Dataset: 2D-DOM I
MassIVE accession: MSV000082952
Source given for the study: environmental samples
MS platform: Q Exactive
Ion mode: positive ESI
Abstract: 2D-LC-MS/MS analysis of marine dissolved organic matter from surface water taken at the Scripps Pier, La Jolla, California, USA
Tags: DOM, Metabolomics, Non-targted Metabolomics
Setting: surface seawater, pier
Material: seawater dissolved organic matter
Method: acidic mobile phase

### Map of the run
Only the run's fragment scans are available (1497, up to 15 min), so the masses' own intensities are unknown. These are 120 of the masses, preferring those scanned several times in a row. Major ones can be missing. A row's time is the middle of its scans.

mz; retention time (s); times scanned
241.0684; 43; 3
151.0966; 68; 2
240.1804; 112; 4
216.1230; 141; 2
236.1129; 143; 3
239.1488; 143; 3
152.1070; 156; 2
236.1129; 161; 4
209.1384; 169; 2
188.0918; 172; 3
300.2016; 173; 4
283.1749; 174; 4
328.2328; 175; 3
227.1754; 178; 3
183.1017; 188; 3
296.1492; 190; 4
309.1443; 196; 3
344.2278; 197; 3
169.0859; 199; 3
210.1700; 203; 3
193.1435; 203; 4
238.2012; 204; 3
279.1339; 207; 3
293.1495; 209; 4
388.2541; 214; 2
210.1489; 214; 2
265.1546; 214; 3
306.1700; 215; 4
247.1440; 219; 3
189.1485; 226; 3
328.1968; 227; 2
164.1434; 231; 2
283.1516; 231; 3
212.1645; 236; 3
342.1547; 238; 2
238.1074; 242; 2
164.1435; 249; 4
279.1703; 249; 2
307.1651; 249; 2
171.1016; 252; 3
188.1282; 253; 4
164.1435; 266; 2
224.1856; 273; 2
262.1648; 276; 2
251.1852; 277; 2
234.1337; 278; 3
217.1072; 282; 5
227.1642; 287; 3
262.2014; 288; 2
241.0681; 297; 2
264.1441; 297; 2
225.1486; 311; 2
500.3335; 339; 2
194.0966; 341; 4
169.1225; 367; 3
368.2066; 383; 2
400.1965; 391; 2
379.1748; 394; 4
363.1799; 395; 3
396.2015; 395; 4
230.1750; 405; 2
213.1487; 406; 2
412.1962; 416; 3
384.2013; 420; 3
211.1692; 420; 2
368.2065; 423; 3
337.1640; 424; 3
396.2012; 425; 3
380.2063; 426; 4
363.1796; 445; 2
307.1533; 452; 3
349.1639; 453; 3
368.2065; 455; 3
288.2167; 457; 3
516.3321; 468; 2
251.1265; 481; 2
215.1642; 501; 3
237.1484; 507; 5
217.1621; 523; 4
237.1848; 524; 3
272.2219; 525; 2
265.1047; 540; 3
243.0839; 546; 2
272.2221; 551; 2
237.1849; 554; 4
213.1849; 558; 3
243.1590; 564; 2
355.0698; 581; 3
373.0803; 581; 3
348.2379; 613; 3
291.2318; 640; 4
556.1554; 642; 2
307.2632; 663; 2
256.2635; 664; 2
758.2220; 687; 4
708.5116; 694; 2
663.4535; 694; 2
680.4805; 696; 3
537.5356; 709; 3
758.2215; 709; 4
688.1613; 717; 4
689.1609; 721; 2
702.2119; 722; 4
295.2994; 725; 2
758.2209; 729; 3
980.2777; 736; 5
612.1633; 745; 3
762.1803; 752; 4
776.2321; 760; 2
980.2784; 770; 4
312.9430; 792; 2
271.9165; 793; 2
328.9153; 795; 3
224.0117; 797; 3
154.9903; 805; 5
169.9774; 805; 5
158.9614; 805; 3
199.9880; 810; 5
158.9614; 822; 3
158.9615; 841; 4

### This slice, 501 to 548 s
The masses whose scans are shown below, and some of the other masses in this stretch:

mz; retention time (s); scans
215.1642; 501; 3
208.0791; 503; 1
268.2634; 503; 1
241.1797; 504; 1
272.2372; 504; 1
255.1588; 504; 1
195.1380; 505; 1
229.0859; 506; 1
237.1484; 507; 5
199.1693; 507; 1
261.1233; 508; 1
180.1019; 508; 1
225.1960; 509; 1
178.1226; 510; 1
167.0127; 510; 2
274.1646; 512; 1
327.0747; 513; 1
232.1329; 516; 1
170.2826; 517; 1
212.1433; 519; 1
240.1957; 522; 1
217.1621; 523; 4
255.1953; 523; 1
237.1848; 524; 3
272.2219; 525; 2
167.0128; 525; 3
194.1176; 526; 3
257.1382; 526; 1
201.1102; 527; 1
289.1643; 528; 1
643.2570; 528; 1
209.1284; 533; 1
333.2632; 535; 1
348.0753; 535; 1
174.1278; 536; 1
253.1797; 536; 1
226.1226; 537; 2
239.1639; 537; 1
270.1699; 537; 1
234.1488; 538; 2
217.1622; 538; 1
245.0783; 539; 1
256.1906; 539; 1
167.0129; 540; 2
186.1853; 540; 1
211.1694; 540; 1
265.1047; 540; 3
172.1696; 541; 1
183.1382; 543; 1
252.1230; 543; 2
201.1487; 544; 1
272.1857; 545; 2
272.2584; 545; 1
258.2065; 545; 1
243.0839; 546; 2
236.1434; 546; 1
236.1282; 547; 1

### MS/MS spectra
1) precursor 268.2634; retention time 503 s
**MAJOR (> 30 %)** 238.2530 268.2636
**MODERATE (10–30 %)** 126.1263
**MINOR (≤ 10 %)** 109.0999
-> Tentative formulas, best first: C17H34NO+ 0.76. Neutral losses: CH2O to 238.2530.

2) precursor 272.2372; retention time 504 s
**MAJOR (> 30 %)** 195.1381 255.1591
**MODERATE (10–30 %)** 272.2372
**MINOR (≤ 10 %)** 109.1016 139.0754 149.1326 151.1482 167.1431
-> Low-mass fragments fit 151.1482 C11H19+, 149.1326 C11H17+, 109.1016 C8H13+.

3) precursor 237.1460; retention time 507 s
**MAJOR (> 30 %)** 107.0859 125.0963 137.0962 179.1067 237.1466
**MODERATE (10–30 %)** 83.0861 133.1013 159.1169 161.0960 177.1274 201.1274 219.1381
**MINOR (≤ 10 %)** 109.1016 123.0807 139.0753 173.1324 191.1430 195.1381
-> C12H22NaO3+; most likely C12H22O3 as [M+Na]+. No structure assigned. Another ion of the same compound would help confirm this.
Fragment ions: 237.1466 C12H22NaO3+ (precursor); 195.1381 C12H19O2+; 177.1274 C12H17O+; 159.1169 C12H15+; 139.0753 C8H11O2+; 137.0962 C9H13O+; 133.1013 C10H13+; 125.0963 C8H13O+ (C4H9NaO2 lost); 123.0807 C8H11O+; 109.1016 C8H13+ (C4H9NaO3 lost); 107.0859 C8H11+; 83.0861 C6H11+ (C6H11NaO3 lost)

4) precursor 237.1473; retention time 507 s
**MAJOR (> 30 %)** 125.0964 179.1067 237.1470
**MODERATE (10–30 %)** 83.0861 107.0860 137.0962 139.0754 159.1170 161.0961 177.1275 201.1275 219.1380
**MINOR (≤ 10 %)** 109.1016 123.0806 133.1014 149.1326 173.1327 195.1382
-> Neutral losses: H2O to 219.1380, 2 H2O to 201.1275, C2H4O2 to 177.1275. Low-mass fragments fit 173.1327 C13H17+, 159.1170 C12H15+, 149.1326 C11H17+, 137.0962 C9H13O+, 133.1014 C10H13+, 125.0964 C8H13O+, 123.0806 C8H11O+, 109.1016 C8H13+, 107.0860 C8H11+, 83.0861 C6H11+.

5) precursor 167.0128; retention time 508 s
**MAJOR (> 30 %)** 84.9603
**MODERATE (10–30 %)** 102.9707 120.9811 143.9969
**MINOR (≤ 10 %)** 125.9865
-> Likely inorganic or metal-containing ion.

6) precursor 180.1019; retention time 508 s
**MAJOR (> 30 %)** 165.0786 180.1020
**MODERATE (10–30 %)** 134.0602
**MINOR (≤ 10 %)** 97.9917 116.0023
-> [M+H]+ of C10H13NO2; best candidate, uncertain: ethyl 4-(methylamino)benzoate, CCOC(=O)c1ccc(NC)cc1. Likely class: Benzene and substituted derivatives.
Fragment ions: 180.1020 C10H14NO2+ (precursor); 165.0786 C9H11NO2+•; 134.0602 C8H8NO+ (C2H6O lost)
Structure candidates for C10H13NO2 [M+H]+, most likely first: ethyl 4-(methylamino)benzoate, CCOC(=O)c1ccc(NC)cc1 59%; methyl 4-(dimethylamino)benzoate, COC(=O)c1ccc(N(C)C)cc1 4%; other 37%

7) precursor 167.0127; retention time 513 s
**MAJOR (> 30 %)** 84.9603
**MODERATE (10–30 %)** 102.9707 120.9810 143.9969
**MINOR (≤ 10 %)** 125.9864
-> Likely inorganic or metal-containing ion.

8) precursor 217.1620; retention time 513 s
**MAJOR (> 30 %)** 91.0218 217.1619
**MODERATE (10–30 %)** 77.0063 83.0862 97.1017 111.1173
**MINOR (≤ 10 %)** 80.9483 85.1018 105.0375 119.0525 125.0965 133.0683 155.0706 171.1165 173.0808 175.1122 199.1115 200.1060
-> C12H25OS+; most likely C12H24OS as [M+H]+. No structure assigned. This scan alone may not settle the call.
Fragment ions: 217.1619 C12H25OS+ (precursor); 133.0683 C6H13OS+ (C6H12 lost); 125.0965 C8H13O+; 119.0525 C5H11OS+ (C7H14 lost); 111.1173 C8H15+ (C4H10OS lost); 105.0375 C4H9OS+ (C8H16 lost); 97.1017 C7H13+ (C5H12OS lost); 91.0218 C3H7OS+ (C9H18 lost); 85.1018 C6H13+ (C6H12OS lost); 83.0862 C6H11+ (C6H14OS lost); 77.0063 C2H5OS+ (C10H20 lost)

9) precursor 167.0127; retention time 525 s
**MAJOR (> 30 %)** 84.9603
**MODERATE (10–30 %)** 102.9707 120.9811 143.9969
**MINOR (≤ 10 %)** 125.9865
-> Likely inorganic or metal-containing ion.

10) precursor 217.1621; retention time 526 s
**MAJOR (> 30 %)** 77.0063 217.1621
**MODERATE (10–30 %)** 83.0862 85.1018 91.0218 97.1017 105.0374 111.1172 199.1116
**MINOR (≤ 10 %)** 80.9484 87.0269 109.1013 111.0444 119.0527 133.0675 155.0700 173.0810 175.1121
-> C12H25OS+; most likely C12H24OS as [M+H]+. No structure assigned. This scan alone may not settle the call.
Fragment ions: 217.1621 C12H25OS+ (precursor); 119.0527 C5H11OS+ (C7H14 lost); 111.1172 C8H15+ (C4H10OS lost); 109.1013 C8H13+; 105.0374 C4H9OS+ (C8H16 lost); 97.1017 C7H13+ (C5H12OS lost); 91.0218 C3H7OS+ (C9H18 lost); 87.0269 C4H7S+ (C8H18O lost); 85.1018 C6H13+ (C6H12OS lost); 83.0862 C6H11+ (C6H14OS lost); 77.0063 C2H5OS+ (C10H20 lost)

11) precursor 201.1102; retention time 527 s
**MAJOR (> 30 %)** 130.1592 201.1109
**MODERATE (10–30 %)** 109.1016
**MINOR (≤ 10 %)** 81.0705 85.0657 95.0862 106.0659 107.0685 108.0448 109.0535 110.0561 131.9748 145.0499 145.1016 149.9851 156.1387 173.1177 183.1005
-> Low-mass fragments fit 106.0659 C7H8N+.

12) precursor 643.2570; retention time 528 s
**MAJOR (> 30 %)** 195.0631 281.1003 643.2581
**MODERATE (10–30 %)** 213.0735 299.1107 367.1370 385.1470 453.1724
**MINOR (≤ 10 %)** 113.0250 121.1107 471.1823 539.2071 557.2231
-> [M+Na]+ of C28H44O15, probably CC(O)CC(=O)OC(C)CC(=O)OC(C)CC(=O)OC(C)CC(=O)OC(C)CC(=O)OC(C)CC(=O)OC(C)CC(=O)O. Likely class: Carboxylic acids and derivatives.
Fragment ions: 643.2581 C28H44NaO15+ (precursor); 385.1470 C16H26NaO9+; 367.1370 C16H24NaO8+; 299.1107 C12H20NaO7+; 281.1003 C12H18NaO6+; 213.0735 C8H14NaO5+; 195.0631 C8H12NaO4+
Structure candidates for C28H44O15 [M+Na]+, most likely first: CC(O)CC(=O)OC(C)CC(=O)OC(C)CC(=O)OC(C)CC(=O)OC(C)CC(=O)OC(C)CC(=O)OC(C)CC(=O)O 80%; other 20%

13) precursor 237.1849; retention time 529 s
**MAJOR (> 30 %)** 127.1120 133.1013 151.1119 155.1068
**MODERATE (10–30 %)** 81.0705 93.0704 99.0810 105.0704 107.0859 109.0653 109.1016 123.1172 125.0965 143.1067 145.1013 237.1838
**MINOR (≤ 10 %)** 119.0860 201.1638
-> Ion formula C15H25O2+; adduct and structure open.
Fragment ions: 237.1838 C15H25O2+ (precursor); 201.1638 C15H21+ (2 H2O lost); 155.1068 C9H15O2+ (C6H10 lost); 151.1119 C10H15O+ (C5H10O lost); 143.1067 C8H15O2+ (C7H10 lost); 133.1013 C10H13+ (C5H12O2 lost); 127.1120 C8H15O+ (C7H10O lost); 125.0965 C8H13O+ (C7H12O lost); 123.1172 C9H15+ (C6H10O2 lost); 119.0860 C9H11+ (C6H14O2 lost); 109.1016 C8H13+ (C7H12O2 lost); 109.0653 C7H9O+ (C8H16O lost); 107.0859 C8H11+ (C7H14O2 lost); 105.0704 C8H9+ (C7H16O2 lost); 99.0810 C6H11O+ (C9H14O lost); 93.0704 C7H9+ (C8H16O2 lost); 81.0705 C6H9+ (C9H16O2 lost)

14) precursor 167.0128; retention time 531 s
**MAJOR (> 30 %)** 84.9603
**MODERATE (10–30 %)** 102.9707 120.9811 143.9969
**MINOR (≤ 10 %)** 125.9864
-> Likely inorganic or metal-containing ion.

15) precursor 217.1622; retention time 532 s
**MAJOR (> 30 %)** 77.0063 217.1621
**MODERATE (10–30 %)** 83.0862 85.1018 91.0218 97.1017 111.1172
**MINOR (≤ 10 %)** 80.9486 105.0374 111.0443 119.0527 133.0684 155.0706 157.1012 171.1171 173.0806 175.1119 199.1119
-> C12H25OS+; most likely C12H24OS as [M+H]+. No structure assigned.
Fragment ions: 217.1621 C12H25OS+ (precursor); 133.0684 C6H13OS+ (C6H12 lost); 119.0527 C5H11OS+ (C7H14 lost); 111.1172 C8H15+ (C4H10OS lost); 105.0374 C4H9OS+ (C8H16 lost); 97.1017 C7H13+ (C5H12OS lost); 91.0218 C3H7OS+ (C9H18 lost); 85.1018 C6H13+ (C6H12OS lost); 83.0862 C6H11+ (C6H14OS lost); 77.0063 C2H5OS+ (C10H20 lost)

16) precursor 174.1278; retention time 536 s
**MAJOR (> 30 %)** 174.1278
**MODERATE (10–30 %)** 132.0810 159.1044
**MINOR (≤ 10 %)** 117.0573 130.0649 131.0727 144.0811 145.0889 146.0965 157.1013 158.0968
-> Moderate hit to 2,2,4-Trimethyl-1,2-dihydroquinoline, CC1=CC(C)(C)Nc2ccccc21; C12H15N as [M+H]+. The formula is firmer than the structure. Compound class: Organoheterocyclic compounds > Quinolines and derivatives.
Fragment ions: 174.1278 C12H16N+ (precursor); 159.1044 C11H13N+•; 158.0968 C11H12N+ (CH4 lost); 145.0889 C10H11N+•; 144.0811 C10H10N+ (C2H6 lost); 132.0810 C9H10N+ (C3H6 lost)

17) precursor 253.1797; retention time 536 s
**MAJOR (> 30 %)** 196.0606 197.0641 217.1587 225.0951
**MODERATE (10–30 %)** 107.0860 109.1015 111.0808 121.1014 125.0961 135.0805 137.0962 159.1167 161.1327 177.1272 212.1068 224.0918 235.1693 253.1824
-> C15H25O3+; most likely C15H24O3 as [M+H]+. No structure assigned.
Fragment ions: 253.1824 C15H25O3+ (precursor); 235.1693 C15H23O2+ (H2O lost); 217.1587 C15H21O+ (2 H2O lost); 177.1272 C12H17O+ (C3H8O2 lost); 161.1327 C12H17+ (C3H8O3 lost); 159.1167 C12H15+; 137.0962 C9H13O+ (C6H12O2 lost); 135.0805 C9H11O+ (C6H14O2 lost); 125.0961 C8H13O+ (C7H12O2 lost); 121.1014 C9H13+ (C6H12O3 lost); 111.0808 C7H11O+ (C8H14O2 lost); 109.1015 C8H13+ (C7H12O3 lost); 107.0860 C8H11+ (C7H14O3 lost)

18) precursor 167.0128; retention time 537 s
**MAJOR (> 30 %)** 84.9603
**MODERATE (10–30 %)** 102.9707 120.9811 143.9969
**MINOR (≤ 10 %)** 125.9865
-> Likely inorganic or metal-containing ion.

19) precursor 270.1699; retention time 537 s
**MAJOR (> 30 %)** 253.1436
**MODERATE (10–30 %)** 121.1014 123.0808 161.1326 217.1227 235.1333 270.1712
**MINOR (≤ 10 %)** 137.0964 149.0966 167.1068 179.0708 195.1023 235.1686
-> C14H24NO4+; most likely C14H20O4 as [M+NH4]+. No structure assigned.
Fragment ions: 270.1712 C14H24NO4+ (precursor); 253.1436 C14H21O4+ (NH3 lost); 235.1333 C14H19O3+ (H2O + NH3 lost); 217.1227 C14H17O2+ (2 H2O + NH3 lost); 195.1023 C11H15O3+ (C3H9NO lost); 167.1068 C10H15O2+ (C4H9NO2 lost); 161.1326 C12H17+ (C2H7NO4 lost); 149.0966 C10H13O+ (C4H11NO3 lost); 137.0964 C9H13O+ (C5H11NO3 lost); 123.0808 C8H11O+ (C6H13NO3 lost); 121.1014 C9H13+ (C5H11NO4 lost)
Structure candidates for C14H20O4 [M+NH4]+, most likely first: CC1CCC2CC(=O)OC3OC4(C)CCC1C23O4 13%; Talaperoxide d, CC1(C)CCC(=O)C2(C)OOC3CC12CCC3=O 3%; other 84%

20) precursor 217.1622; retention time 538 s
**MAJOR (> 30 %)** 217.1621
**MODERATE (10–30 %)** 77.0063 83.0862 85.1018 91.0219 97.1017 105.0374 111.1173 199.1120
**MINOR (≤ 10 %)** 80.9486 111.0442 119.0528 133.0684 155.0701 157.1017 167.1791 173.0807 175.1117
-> C12H25OS+; most likely C12H24OS as [M+H]+. No structure assigned.
Fragment ions: 217.1621 C12H25OS+ (precursor); 167.1791 C12H23+ (H2OS lost); 133.0684 C6H13OS+ (C6H12 lost); 119.0528 C5H11OS+ (C7H14 lost); 111.1173 C8H15+ (C4H10OS lost); 105.0374 C4H9OS+ (C8H16 lost); 97.1017 C7H13+ (C5H12OS lost); 91.0219 C3H7OS+ (C9H18 lost); 85.1018 C6H13+ (C6H12OS lost); 83.0862 C6H11+ (C6H14OS lost); 77.0063 C2H5OS+ (C10H20 lost)

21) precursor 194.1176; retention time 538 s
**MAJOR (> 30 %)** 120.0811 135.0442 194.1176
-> [M+H]+ of C11H15NO2; best candidate, uncertain: Ethyl L-phenylalanate, CCOC(=O)C(N)Cc1ccccc1.
Fragment ions: 194.1176 C11H16NO2+ (precursor); 135.0442 C8H7O2+ (C3H9N lost); 120.0811 C8H10N+ (C3H6O2 lost)
Structure candidates for C11H15NO2 [M+H]+, most likely first: Ethyl L-phenylalanate, CCOC(=O)C(N)Cc1ccccc1 60%; other 40%

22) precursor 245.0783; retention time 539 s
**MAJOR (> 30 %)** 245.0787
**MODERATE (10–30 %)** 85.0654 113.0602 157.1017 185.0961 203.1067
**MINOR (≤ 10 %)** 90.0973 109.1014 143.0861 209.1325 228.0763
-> Best ion formula, uncertain: C12H14NaO4+. This scan alone may not settle the call.
Fragment ions: 245.0787 C12H14NaO4+ (precursor); 228.0763 C12H13NaO3+•; 143.0861 C11H11+ (CH3NaO4 lost); 113.0602 C6H9O2+ (C6H5NaO2 lost); 109.1014 C8H13+ (C4HNaO4 lost); 85.0654 C5H9O+ (C7H5NaO3 lost)
Structure candidates for C12H14O4 [M+Na]+, most likely first: dimecrotic acid, COc1ccc(C(C)=CC(=O)O)c(OC)c1 15%; other 85%

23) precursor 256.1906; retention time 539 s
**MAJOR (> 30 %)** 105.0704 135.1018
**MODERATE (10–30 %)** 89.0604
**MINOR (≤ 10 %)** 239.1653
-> Ion formula C14H26NO3+; adduct and structure open. Likely class: Benzene and substituted derivatives.
Fragment ions: 239.1653 C14H23O3+ (NH3 lost); 135.1018 C6H15O3+ (C8H11N lost); 105.0704 C8H9+

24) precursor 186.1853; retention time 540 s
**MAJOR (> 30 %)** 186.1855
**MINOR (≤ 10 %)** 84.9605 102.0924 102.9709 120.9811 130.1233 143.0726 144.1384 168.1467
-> C11H24NO+; most likely C11H23NO as [M+H]+. No structure assigned.

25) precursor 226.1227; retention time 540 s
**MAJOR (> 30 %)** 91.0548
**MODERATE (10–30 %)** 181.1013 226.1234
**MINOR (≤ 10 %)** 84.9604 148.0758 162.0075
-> Ion formula C15H16NO+; adduct and structure open.
Fragment ions: 226.1234 C15H16NO+ (precursor); 181.1013 C14H13+ (CH3NO lost); 148.0758 C9H10NO+ (C6H6 lost); 91.0548 C7H7+ (C8H9NO lost)

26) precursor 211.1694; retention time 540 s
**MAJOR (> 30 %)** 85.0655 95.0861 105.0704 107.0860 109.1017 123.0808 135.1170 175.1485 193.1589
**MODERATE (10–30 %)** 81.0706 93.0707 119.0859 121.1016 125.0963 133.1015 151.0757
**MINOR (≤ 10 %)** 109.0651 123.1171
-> C13H23O2+; most likely C13H22O2 as [M+H]+. No structure assigned.
Fragment ions: 193.1589 C13H21O+ (H2O lost); 175.1485 C13H19+ (2 H2O lost); 135.1170 C10H15+ (C3H8O2 lost); 133.1015 C10H13+; 125.0963 C8H13O+ (C5H10O lost); 123.1171 C9H15+ (C4H8O2 lost); 123.0808 C8H11O+ (C5H12O lost); 121.1016 C9H13+ (C4H10O2 lost); 109.1017 C8H13+ (C5H10O2 lost); 109.0651 C7H9O+ (C6H14O lost); 107.0860 C8H11+ (C5H12O2 lost); 105.0704 C8H9+; 95.0861 C7H11+ (C6H12O2 lost); 93.0707 C7H9+ (C6H14O2 lost); 85.0655 C5H9O+ (C8H14O lost); 81.0706 C6H9+ (C7H14O2 lost)

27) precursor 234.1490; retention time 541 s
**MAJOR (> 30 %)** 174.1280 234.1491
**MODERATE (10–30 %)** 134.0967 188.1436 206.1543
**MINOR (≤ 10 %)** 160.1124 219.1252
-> Ion formula C14H20NO2+; adduct and structure open.
Fragment ions: 234.1491 C14H20NO2+ (precursor); 206.1543 C13H20NO+ (CO lost); 188.1436 C13H18N+ (CH2O2 lost); 174.1280 C12H16N+ (C2H4O2 lost); 160.1124 C11H14N+ (C3H6O2 lost); 134.0967 C9H12N+ (C5H8O2 lost)

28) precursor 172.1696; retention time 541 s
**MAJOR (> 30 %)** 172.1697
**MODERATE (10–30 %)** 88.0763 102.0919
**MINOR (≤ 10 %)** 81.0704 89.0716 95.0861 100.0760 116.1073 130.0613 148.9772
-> C10H22NO+; most likely C10H21NO as [M+H]+. No structure assigned.
Fragment ions: 172.1697 C10H22NO+ (precursor); 116.1073 C6H14NO+ (C4H8 lost); 102.0919 C5H12NO+ (C5H10 lost); 100.0760 C5H10NO+ (C5H12 lost); 95.0861 C7H11+; 88.0763 C4H10NO+ (C6H12 lost); 81.0704 C6H9+
Structure candidates for C10H21NO [M+H]+, most likely first: Decanamide, CCCCCCCCCC(N)=O 20%; other 80%

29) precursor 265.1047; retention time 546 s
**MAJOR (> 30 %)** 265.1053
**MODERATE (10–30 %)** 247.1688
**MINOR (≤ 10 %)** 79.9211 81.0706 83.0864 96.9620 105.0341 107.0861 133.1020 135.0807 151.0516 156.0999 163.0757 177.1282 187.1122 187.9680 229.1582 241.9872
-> Low-mass fragments fit 135.0807 C9H11O+, 133.1020 C10H13+, 107.0861 C8H11+, 81.0706 C6H9+.

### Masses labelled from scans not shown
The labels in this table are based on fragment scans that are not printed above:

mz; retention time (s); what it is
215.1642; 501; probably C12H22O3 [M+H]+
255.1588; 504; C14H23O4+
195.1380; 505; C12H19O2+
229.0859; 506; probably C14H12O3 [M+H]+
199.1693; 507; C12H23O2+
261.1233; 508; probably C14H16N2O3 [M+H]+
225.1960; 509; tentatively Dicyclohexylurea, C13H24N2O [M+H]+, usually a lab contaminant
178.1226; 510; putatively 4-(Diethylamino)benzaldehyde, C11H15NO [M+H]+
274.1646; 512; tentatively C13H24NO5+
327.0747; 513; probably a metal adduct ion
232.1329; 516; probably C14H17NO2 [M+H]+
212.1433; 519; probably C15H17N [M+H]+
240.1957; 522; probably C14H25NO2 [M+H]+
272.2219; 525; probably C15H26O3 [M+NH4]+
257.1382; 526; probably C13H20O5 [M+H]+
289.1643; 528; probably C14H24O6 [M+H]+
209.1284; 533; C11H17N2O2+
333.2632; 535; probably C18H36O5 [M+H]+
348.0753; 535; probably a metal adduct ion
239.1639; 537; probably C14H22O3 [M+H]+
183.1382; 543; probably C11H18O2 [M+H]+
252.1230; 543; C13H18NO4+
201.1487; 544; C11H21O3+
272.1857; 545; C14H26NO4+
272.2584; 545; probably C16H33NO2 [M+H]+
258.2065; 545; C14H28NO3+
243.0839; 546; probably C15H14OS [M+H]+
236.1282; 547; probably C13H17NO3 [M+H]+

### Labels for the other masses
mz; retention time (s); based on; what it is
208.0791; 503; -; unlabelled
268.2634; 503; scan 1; unlabelled
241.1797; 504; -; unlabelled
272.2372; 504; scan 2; unlabelled
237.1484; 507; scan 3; probably C12H22O3 [M+Na]+
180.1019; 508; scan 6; tentatively ethyl 4-(methylamino)benzoate, C10H13NO2 [M+H]+
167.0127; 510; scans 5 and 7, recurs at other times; probably an inorganic or metal-containing ion (perhaps background, or a peak's tail)
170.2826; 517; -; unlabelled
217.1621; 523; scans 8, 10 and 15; probably C12H24OS [M+H]+
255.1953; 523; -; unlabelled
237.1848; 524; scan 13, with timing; probably [M+H-H2O]+ of the molecule that gives 272.2219 (C15H26O3)
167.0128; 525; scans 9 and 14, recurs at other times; probably an inorganic or metal-containing ion (perhaps background, or a peak's tail)
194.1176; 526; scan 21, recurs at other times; tentatively Ethyl L-phenylalanate, C11H15NO2 [M+H]+ (perhaps background, or a peak's tail)
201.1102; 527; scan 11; unlabelled
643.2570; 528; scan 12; likely CC(O)CC(=O)OC(C)CC(=O)OC(C)CC(=O)OC(C)CC(=O)OC(C)CC(=O)OC(C)CC(=O)OC(C)CC(=O)O, C28H44O15 [M+Na]+, usually a lab contaminant
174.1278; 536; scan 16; tentatively 2,2,4-Trimethyl-1,2-dihydroquinoline or an isomer, C12H15N [M+H]+, usually a lab contaminant
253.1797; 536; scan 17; probably C15H24O3 [M+H]+
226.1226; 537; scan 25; C15H16NO+
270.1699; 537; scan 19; probably C14H20O4 [M+NH4]+
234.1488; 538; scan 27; C14H20NO2+
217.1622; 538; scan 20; probably C12H24OS [M+H]+
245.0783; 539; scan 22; tentatively C12H14NaO4+
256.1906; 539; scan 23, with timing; probably [M+NH4]+ of the molecule that gives 239.1639 (C14H22O3)
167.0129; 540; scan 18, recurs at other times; probably an inorganic or metal-containing ion (perhaps background, or a peak's tail)
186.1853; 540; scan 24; probably C11H23NO [M+H]+
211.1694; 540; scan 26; probably C13H22O2 [M+H]+
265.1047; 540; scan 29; unlabelled
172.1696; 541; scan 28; probably C10H21NO [M+H]+
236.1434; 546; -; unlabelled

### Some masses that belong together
- At 525 s, 2 masses probably come from one molecule, C15H26O3: 272.2219 [M+NH4]+ and 237.1848 [M+H-H2O]+.
- At 537 s, 2 masses probably come from one molecule, C14H22O3: 239.1639 [M+H]+ and 256.1906 [M+NH4]+.